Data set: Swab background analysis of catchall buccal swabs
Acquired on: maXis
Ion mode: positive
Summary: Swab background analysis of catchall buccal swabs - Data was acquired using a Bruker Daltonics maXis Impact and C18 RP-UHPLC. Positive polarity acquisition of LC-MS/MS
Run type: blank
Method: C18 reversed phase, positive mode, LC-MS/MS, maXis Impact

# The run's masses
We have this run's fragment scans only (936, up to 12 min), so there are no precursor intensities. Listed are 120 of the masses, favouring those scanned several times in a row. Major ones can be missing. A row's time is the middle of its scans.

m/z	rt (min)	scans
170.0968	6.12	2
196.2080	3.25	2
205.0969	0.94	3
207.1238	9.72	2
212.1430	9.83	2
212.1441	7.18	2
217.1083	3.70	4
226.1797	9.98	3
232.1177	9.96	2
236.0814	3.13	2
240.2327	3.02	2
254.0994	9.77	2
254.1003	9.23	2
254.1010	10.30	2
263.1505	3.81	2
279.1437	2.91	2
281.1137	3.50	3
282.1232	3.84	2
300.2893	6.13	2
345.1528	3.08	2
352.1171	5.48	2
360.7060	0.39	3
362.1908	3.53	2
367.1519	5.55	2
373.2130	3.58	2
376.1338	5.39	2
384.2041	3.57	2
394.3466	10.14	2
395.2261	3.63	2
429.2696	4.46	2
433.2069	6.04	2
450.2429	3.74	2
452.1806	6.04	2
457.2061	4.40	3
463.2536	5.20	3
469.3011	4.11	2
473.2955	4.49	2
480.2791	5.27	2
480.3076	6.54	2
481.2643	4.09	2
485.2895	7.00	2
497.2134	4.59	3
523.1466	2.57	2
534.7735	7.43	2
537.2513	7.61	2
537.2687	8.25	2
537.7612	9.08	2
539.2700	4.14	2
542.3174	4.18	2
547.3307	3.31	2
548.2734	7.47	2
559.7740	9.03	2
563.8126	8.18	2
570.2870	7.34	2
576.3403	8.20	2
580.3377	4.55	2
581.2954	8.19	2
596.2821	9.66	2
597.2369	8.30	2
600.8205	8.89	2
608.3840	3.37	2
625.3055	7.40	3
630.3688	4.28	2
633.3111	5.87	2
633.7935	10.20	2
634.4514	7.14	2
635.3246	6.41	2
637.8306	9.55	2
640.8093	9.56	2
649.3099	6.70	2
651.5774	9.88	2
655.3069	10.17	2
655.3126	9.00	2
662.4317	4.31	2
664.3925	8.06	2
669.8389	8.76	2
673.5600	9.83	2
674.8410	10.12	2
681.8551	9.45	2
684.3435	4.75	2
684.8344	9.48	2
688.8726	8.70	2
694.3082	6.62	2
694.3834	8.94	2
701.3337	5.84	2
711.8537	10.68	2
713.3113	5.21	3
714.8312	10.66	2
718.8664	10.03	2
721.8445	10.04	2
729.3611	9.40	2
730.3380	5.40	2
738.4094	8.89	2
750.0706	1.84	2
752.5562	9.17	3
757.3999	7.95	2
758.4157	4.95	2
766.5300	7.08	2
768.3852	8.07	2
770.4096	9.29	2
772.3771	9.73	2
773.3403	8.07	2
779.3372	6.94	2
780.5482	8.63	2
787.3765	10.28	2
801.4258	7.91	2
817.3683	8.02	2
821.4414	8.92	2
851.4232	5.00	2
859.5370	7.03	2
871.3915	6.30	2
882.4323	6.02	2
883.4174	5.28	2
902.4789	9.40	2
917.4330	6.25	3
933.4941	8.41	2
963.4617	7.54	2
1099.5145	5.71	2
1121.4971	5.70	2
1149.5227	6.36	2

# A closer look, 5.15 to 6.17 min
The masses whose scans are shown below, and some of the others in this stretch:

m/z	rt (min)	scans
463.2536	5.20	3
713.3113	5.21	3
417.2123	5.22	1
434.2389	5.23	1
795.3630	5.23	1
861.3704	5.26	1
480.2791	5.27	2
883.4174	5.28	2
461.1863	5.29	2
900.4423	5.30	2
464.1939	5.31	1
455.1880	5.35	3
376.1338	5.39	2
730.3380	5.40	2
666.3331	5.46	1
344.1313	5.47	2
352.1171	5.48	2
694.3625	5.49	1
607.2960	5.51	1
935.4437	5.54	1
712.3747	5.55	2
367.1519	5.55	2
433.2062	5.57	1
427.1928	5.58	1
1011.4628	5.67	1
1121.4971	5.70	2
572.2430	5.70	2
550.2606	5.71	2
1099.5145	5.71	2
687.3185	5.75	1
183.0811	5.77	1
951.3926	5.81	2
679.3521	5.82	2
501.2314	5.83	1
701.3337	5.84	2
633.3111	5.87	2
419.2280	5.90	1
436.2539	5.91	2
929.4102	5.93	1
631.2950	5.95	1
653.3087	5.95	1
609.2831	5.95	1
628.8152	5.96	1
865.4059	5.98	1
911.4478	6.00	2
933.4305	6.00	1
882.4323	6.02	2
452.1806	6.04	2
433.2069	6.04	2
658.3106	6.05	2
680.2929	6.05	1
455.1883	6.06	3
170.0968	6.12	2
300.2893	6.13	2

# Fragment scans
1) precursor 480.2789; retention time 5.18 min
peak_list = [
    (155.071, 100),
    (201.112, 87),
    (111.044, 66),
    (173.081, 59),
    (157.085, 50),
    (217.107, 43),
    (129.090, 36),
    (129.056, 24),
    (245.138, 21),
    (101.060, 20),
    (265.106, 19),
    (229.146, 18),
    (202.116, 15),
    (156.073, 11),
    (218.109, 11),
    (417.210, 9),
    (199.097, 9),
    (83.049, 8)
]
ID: Tentative composition C22H42NO10+. This ion alone may not settle the call.
Fragment ions: 83.049 C5H7O+; 101.060 C5H9O2+; 111.044 C6H7O2+; 129.056 C6H9O3+; 129.090 C7H13O2+; 155.071 C8H11O3+; 157.085 C8H13O3+; 173.081 C8H13O4+; 199.097 C10H15O4+; 201.112 C10H17O4+; 217.107 C10H17O5+; 229.146 C12H21O4+; 245.138 C12H21O5+; 417.210 C20H33O9+

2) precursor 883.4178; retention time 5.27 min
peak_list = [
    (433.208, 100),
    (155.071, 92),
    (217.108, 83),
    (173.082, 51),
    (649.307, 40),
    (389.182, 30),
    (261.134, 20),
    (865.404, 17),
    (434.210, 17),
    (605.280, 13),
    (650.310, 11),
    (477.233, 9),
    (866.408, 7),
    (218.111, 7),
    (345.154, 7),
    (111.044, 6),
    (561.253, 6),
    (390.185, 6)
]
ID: Tentative composition C40H67O21+.
Fragment ions: 111.044 C6H7O2+; 155.071 C8H11O3+; 173.082 C8H13O4+; 217.108 C10H17O5+; 261.134 C12H21O6+; 345.154 C16H25O8+; 389.182 C18H29O9+; 433.208 C20H33O10+; 561.253 C26H41O13+; 605.280 C28H45O14+; 649.307 C30H49O15+; 865.404 C40H65O20+ (H2O lost)

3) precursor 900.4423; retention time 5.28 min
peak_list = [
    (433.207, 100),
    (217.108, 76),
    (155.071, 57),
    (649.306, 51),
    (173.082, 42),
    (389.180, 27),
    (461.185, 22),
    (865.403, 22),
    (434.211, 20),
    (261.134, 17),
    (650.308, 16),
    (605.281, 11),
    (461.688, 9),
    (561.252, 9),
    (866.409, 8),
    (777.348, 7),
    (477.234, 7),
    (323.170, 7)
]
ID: C40H70NO21+; most likely C40H66O21 as [M+NH4]+. No structure assigned.
Fragment ions: 155.071 C8H11O3+; 173.082 C8H13O4+; 217.108 C10H17O5+; 261.134 C12H21O6+; 323.170 C14H27O8+; 389.180 C18H29O9+; 433.207 C20H33O10+; 477.234 C22H37O11+; 561.252 C26H41O13+; 605.281 C28H45O14+; 649.306 C30H49O15+; 777.348 C32H57O21+; 865.403 C40H65O20+ (H2O + NH3 lost)

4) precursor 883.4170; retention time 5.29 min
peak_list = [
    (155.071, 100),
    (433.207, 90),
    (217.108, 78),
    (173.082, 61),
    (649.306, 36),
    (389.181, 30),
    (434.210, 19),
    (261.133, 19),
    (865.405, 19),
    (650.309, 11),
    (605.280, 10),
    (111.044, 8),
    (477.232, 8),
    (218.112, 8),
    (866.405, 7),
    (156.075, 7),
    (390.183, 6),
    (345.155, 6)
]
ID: Elutes with scan 3, and the two masses fit one molecule, C40H66O21, as [M+NH4]+ there and [M+H]+ here. So this ion is probably C40H67O21+.
Fragment ions: 111.044 C6H7O2+; 155.071 C8H11O3+; 173.082 C8H13O4+; 217.108 C10H17O5+; 261.133 C12H21O6+; 345.155 C16H25O8+; 389.181 C18H29O9+; 433.207 C20H33O10+; 605.280 C28H45O14+; 649.306 C30H49O15+; 865.405 C40H65O20+ (H2O lost)

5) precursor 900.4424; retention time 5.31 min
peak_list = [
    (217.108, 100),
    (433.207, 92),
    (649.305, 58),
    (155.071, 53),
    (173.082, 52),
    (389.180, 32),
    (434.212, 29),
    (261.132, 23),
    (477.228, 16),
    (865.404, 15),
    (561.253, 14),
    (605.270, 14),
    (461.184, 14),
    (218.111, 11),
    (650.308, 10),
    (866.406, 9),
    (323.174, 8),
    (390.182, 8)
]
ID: C40H70NO21+; most likely C40H66O21 as [M+NH4]+. No structure assigned.
Fragment ions: 155.071 C8H11O3+; 173.082 C8H13O4+; 217.108 C10H17O5+; 261.132 C12H21O6+; 561.253 C26H41O13+; 605.270 C24H45O17+; 649.305 C30H49O15+; 865.404 C40H65O20+ (H2O + NH3 lost); 866.406 C39H64NO20+

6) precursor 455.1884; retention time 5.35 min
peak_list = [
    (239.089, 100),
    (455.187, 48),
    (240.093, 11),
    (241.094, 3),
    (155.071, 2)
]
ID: Reads as metal adduct ion.

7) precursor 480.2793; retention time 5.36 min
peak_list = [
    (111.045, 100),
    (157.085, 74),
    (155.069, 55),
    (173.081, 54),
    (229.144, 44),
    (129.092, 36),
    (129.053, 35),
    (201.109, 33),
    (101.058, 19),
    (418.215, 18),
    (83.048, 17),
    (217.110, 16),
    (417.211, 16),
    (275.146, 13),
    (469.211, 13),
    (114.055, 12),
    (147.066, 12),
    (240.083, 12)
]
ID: Tentative composition C22H42NO10+. This ion alone may not settle the call.
Fragment ions: 83.048 C5H7O+; 101.058 C5H9O2+; 111.045 C6H7O2+; 129.053 C6H9O3+; 129.092 C7H13O2+; 147.066 C6H11O4+; 155.069 C8H11O3+; 157.085 C8H13O3+; 173.081 C8H13O4+; 229.144 C12H21O4+; 417.211 C20H33O9+

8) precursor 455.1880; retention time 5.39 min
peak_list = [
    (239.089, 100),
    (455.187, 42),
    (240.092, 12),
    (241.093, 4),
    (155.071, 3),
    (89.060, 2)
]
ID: Reads as metal adduct ion.

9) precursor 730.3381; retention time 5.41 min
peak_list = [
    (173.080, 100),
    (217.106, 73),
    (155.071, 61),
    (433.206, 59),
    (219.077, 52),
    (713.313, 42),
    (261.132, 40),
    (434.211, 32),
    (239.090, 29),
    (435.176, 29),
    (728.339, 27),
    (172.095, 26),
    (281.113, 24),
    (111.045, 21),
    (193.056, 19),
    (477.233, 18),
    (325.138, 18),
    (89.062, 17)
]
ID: Mass differences fit NH3 to 713.313. No confident formula. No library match.

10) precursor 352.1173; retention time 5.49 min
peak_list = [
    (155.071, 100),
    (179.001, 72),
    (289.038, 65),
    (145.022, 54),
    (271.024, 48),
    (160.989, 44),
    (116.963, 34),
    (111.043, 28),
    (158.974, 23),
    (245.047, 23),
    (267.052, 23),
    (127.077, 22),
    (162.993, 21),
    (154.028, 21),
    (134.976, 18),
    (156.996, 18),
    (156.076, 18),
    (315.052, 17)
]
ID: Tentative composition C18H19NNaO5+. Much of the strong signal is not assigned to this ion.

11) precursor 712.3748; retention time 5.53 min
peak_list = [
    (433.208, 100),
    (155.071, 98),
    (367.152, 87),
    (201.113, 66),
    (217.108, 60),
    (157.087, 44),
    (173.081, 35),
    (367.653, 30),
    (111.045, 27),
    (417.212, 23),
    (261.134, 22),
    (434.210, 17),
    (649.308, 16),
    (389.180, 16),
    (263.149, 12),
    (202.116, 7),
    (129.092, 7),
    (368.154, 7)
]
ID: Tentative formulas, best first: C32H58NO16+ 0.27. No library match.

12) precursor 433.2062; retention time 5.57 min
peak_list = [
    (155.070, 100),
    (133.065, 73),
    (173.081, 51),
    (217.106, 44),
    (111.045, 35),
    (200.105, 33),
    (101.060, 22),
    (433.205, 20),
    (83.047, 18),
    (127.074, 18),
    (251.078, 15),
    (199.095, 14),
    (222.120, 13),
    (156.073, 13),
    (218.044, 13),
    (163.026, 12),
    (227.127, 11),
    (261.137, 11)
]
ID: Tentative composition C20H33O10+. Possibly formed in the source.
Fragment ions: 83.047 C5H7O+; 101.060 C5H9O2+; 111.045 C6H7O2+; 133.065 C9H9O+; 155.070 C8H11O3+; 173.081 C8H13O4+; 199.095 C10H15O4+; 217.106 C10H17O5+; 227.127 C12H19O4+; 251.078 C9H15O8+; 433.205 precursor

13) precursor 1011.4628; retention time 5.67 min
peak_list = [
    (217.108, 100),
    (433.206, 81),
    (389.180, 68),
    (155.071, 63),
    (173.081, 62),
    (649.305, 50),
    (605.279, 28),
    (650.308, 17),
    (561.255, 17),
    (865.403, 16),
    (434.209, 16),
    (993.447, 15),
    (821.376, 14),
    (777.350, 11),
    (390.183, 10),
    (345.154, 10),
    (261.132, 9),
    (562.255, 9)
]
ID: Mass differences fit H2O to 993.447, C6H10O4 to 865.403. No confident formula. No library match.

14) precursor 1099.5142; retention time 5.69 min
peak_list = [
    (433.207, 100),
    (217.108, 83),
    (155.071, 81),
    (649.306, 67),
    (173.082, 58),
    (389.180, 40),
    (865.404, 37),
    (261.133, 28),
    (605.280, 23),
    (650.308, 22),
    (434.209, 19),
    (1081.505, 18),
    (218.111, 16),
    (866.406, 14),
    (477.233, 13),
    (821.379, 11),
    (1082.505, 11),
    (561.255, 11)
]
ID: Tentative composition C50H83O26+.
Fragment ions: 155.071 C8H11O3+; 173.082 C8H13O4+; 217.108 C10H17O5+; 261.133 C12H21O6+; 389.180 C18H29O9+; 605.280 C28H45O14+; 649.306 C30H49O15+; 1081.505 C50H81O25+ (H2O lost)

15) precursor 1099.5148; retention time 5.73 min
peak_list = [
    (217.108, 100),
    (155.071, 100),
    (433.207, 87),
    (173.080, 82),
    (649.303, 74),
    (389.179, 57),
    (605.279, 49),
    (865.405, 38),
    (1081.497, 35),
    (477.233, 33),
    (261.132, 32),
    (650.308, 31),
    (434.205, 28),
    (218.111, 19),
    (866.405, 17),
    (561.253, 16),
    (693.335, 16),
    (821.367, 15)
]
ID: Tentative composition C50H83O26+.
Fragment ions: 155.071 C8H11O3+; 173.080 C8H13O4+; 217.108 C10H17O5+; 261.132 C12H21O6+; 433.207 C20H33O10+; 605.279 C28H45O14+; 649.303 C30H49O15+; 693.335 C32H53O16+; 821.367 C34H61O22+; 1081.497 C50H81O25+ (H2O lost)

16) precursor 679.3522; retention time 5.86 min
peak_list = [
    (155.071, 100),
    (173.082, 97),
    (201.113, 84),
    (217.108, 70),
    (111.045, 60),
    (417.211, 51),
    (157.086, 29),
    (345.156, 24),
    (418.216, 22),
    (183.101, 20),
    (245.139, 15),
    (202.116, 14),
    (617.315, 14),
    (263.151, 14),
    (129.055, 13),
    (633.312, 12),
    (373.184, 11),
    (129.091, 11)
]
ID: Mass differences fit C2H6O to 633.312. Tentative formulas, best first: C32H55O15+ 0.24. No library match.

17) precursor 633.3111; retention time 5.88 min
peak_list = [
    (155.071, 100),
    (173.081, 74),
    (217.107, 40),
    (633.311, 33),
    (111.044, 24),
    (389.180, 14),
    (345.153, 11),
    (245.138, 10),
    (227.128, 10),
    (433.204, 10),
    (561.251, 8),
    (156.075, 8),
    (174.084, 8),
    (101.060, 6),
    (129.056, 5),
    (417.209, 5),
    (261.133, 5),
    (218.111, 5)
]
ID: Tentative composition C30H49O14+.
Fragment ions: 101.060 C5H9O2+; 111.044 C6H7O2+; 129.056 C6H9O3+; 155.071 C8H11O3+; 173.081 C8H13O4+; 217.107 C10H17O5+; 227.128 C12H19O4+; 245.138 C12H21O5+; 261.133 C12H21O6+; 389.180 C18H29O9+; 417.209 C20H33O9+; 433.204 C20H33O10+; 561.251 C26H41O13+ (C4H8O lost); 633.311 precursor

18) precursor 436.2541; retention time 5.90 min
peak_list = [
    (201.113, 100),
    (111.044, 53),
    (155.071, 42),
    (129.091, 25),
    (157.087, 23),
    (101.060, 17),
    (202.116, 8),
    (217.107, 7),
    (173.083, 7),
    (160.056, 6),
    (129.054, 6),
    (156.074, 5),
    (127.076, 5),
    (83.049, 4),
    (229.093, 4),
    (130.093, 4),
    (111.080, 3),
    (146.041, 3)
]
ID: C20H38NO9+; most likely C20H34O9 as [M+NH4]+. No structure assigned. Likely class: Carboxylic acids and derivatives.
Chance of each structure for C20H34O9 [M+NH4]+: CCOC(=O)CCCCC(=O)OCCOCCOC(=O)CCCCC(=O)OCC (in silico) (0.15); none of these (0.85)
Fragment ions: 83.049 C5H7O+; 101.060 C5H9O2+; 111.044 C6H7O2+; 127.076 C7H11O2+; 129.054 C6H9O3+; 129.091 C7H13O2+; 155.071 C8H11O3+; 157.087 C8H13O3+; 173.083 C8H13O4+; 201.113 C10H17O4+; 217.107 C10H17O5+; 229.093 C7H17O8+

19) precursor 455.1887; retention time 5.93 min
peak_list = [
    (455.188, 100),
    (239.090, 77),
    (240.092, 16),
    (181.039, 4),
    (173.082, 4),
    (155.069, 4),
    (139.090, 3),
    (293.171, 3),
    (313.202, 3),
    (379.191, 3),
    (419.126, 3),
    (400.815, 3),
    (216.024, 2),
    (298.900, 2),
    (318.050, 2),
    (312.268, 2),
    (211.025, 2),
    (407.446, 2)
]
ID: Tentative composition C20H32NaO10+. This ion alone may not settle the call.
Fragment ions: 173.082 C8H13O4+; 455.188 precursor

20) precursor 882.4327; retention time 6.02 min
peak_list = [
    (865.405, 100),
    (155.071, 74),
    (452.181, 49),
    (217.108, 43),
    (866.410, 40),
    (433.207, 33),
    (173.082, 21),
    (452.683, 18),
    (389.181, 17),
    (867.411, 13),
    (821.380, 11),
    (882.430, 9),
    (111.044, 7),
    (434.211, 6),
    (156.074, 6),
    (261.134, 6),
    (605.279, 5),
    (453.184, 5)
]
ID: Tentative composition C40H68NO20+.
Fragment ions: 111.044 C6H7O2+; 155.071 C8H11O3+; 173.082 C8H13O4+; 217.108 C10H17O5+; 261.134 C12H21O6+; 389.181 C18H29O9+; 433.207 C20H33O10+; 605.279 C28H45O14+; 821.380 C38H61O19+ (C2H7NO lost); 865.405 C40H65O20+ (NH3 lost); 882.430 precursor

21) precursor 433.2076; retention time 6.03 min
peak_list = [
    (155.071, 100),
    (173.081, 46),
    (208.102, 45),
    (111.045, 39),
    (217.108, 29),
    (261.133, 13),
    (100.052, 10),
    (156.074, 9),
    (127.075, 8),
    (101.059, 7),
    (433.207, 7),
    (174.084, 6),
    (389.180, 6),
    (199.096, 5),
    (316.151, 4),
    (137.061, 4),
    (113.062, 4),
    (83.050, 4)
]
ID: [M+H]+ of C20H32O10; a weak lead is 1,4,7,14,17,20-hexaoxacyclohexacosane-8,13,21,26-tetrone, O=C1CCCCC(=O)OCCOCCOC(=O)CCCCC(=O)OCCOCCO1 or something close to it.
Chance of each structure for C20H32O10 [M+H]+: 1,4,7,14,17,20-hexaoxacyclohexacosane-8,13,21,26-tetrone, O=C1CCCCC(=O)OCCOCCOC(=O)CCCCC(=O)OCCOCCO1 (0.38); none of these (0.62)
Fragment ions: 83.050 C5H7O+; 101.059 C5H9O2+; 111.045 C6H7O2+; 127.075 C7H11O2+; 137.061 C8H9O2+; 155.071 C8H11O3+; 173.081 C8H13O4+; 199.096 C10H15O4+; 217.108 C10H17O5+; 261.133 C12H21O6+; 389.180 C18H29O9+ (C2H4O lost); 433.207 precursor

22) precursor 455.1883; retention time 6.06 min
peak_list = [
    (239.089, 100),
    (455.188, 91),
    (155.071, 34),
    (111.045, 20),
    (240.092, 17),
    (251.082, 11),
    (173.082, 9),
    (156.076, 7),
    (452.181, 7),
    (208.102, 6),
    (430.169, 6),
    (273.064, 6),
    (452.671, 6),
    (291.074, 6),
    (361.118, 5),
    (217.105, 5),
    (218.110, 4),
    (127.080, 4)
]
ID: The ion is C20H32NaO10+. Likely class: Carboxylic acids and derivatives. This ion alone may not settle the call.
Fragment ions: 111.045 C6H7O2+; 155.071 C8H11O3+; 173.082 C8H13O4+; 273.064 C11H13O8+; 291.074 C11H15O9+; 455.188 precursor

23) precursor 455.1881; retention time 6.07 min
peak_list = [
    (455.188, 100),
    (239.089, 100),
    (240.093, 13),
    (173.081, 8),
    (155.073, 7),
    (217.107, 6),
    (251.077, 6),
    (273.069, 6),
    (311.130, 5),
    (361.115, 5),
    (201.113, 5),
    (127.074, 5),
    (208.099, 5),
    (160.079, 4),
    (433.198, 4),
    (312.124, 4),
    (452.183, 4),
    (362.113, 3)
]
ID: Tentative composition C20H32NaO10+. Likely class: Carboxylic acids and derivatives. This ion alone may not settle the call.
Fragment ions: 173.081 C8H13O4+; 201.113 C10H17O4+; 251.077 C9H15O8+; 311.130 C19H19O4+; 455.188 precursor

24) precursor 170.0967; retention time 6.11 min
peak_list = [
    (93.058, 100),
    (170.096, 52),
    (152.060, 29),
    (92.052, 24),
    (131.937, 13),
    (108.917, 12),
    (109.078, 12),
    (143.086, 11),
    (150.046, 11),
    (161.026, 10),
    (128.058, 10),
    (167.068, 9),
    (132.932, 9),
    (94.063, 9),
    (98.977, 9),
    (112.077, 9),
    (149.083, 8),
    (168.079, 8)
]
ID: The ion is C12H12N+. Likely class: Benzene and substituted derivatives. This scan alone may not settle the call.
Fragment ions: 143.086 C11H11+ (HCN lost); 170.096 precursor

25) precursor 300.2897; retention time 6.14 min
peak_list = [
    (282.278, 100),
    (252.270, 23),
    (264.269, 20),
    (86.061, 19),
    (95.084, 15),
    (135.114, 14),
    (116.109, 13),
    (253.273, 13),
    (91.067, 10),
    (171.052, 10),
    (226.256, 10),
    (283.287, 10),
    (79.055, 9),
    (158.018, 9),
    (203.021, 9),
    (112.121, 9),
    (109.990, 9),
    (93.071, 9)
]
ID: The ion is C18H38NO2+.
Fragment ions: 79.055 C6H7+; 86.061 C4H8NO+; 93.071 C7H9+; 95.084 C7H11+; 252.270 C17H34N+ (CH4O2 lost); 264.269 C18H34N+ (2 H2O lost); 282.278 C18H36NO+ (H2O lost)

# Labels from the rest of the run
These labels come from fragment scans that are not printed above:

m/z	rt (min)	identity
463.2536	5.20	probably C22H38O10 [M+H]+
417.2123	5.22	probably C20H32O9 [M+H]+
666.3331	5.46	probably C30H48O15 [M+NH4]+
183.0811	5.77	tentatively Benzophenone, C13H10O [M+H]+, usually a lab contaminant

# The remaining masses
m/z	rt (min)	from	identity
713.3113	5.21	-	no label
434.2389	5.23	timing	probably [M+NH4]+ of the molecule that gives 417.2123 (C20H32O9)
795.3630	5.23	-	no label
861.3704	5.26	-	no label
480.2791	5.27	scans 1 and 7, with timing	probably [M+NH4]+ of the molecule that gives 463.2536 (C22H38O10)
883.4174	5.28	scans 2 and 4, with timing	probably [M+H]+ of the molecule that gives 900.4423 (C40H66O21)
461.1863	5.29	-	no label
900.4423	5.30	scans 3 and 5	probably C40H66O21 [M+NH4]+
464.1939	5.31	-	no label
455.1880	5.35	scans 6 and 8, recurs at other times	probably a metal adduct ion (perhaps background, or a peak's tail)
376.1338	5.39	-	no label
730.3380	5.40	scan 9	no label
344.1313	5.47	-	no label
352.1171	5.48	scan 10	tentatively C18H19NNaO5+ (the spectrum may be mixed)
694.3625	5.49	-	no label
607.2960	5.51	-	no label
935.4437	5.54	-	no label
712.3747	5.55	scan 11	no label
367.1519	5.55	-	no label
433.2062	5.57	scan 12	tentatively C20H33O10+
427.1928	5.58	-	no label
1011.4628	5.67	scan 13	no label
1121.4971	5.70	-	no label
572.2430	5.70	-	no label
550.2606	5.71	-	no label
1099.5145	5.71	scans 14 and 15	tentatively C50H83O26+
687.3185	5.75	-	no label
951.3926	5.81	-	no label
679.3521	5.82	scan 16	no label
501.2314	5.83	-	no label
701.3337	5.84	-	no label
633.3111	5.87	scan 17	tentatively C30H49O14+
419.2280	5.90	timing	probably [M+H]+ of the molecule that gives 436.2539 (C20H34O9)
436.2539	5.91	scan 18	probably C20H34O9 [M+NH4]+
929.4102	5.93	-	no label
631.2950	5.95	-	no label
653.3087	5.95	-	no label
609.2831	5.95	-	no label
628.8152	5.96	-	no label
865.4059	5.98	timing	probably [2M+H]+ of the molecule that gives 433.2069 (C20H32O10), usually a lab contaminant
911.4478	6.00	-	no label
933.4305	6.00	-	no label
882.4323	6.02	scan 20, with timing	probably [2M+NH4]+ of the molecule that gives 433.2069 (C20H32O10), usually a lab contaminant
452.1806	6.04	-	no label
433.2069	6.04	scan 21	tentatively 1,4,7,14,17,20-hexaoxacyclohexacosane-8,13,21,26-tetrone or an isomer, C20H32O10 [M+H]+, usually a lab contaminant
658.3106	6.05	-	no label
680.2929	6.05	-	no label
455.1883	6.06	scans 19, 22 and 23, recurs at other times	tentatively C20H32NaO10+ (perhaps background, or a peak's tail)
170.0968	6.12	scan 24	probably C12H12N+
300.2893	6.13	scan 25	C18H38NO2+

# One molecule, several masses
- At 5.20 min, 2 masses probably come from one molecule, C22H38O10: 463.2536 [M+H]+ and 480.2791 [M+NH4]+.
- At 5.22 min, 2 masses probably come from one molecule, C20H32O9: 417.2123 [M+H]+ and 434.2389 [M+NH4]+.
- At 5.30 min, 2 masses probably come from one molecule, C40H66O21: 900.4423 [M+NH4]+ and 883.4174 [M+H]+.
- At 5.91 min, 2 masses probably come from one molecule, C20H34O9: 436.2539 [M+NH4]+ and 419.2280 [M+H]+.
- At 6.04 min, 3 masses probably come from one molecule, tentatively 1,4,7,14,17,20-hexaoxacyclohexacosane-8,13,21,26-tetrone or an isomer (C20H32O10), usually a lab contaminant: 433.2069 [M+H]+, 865.4059 [2M+H]+ and 882.4323 [2M+NH4]+.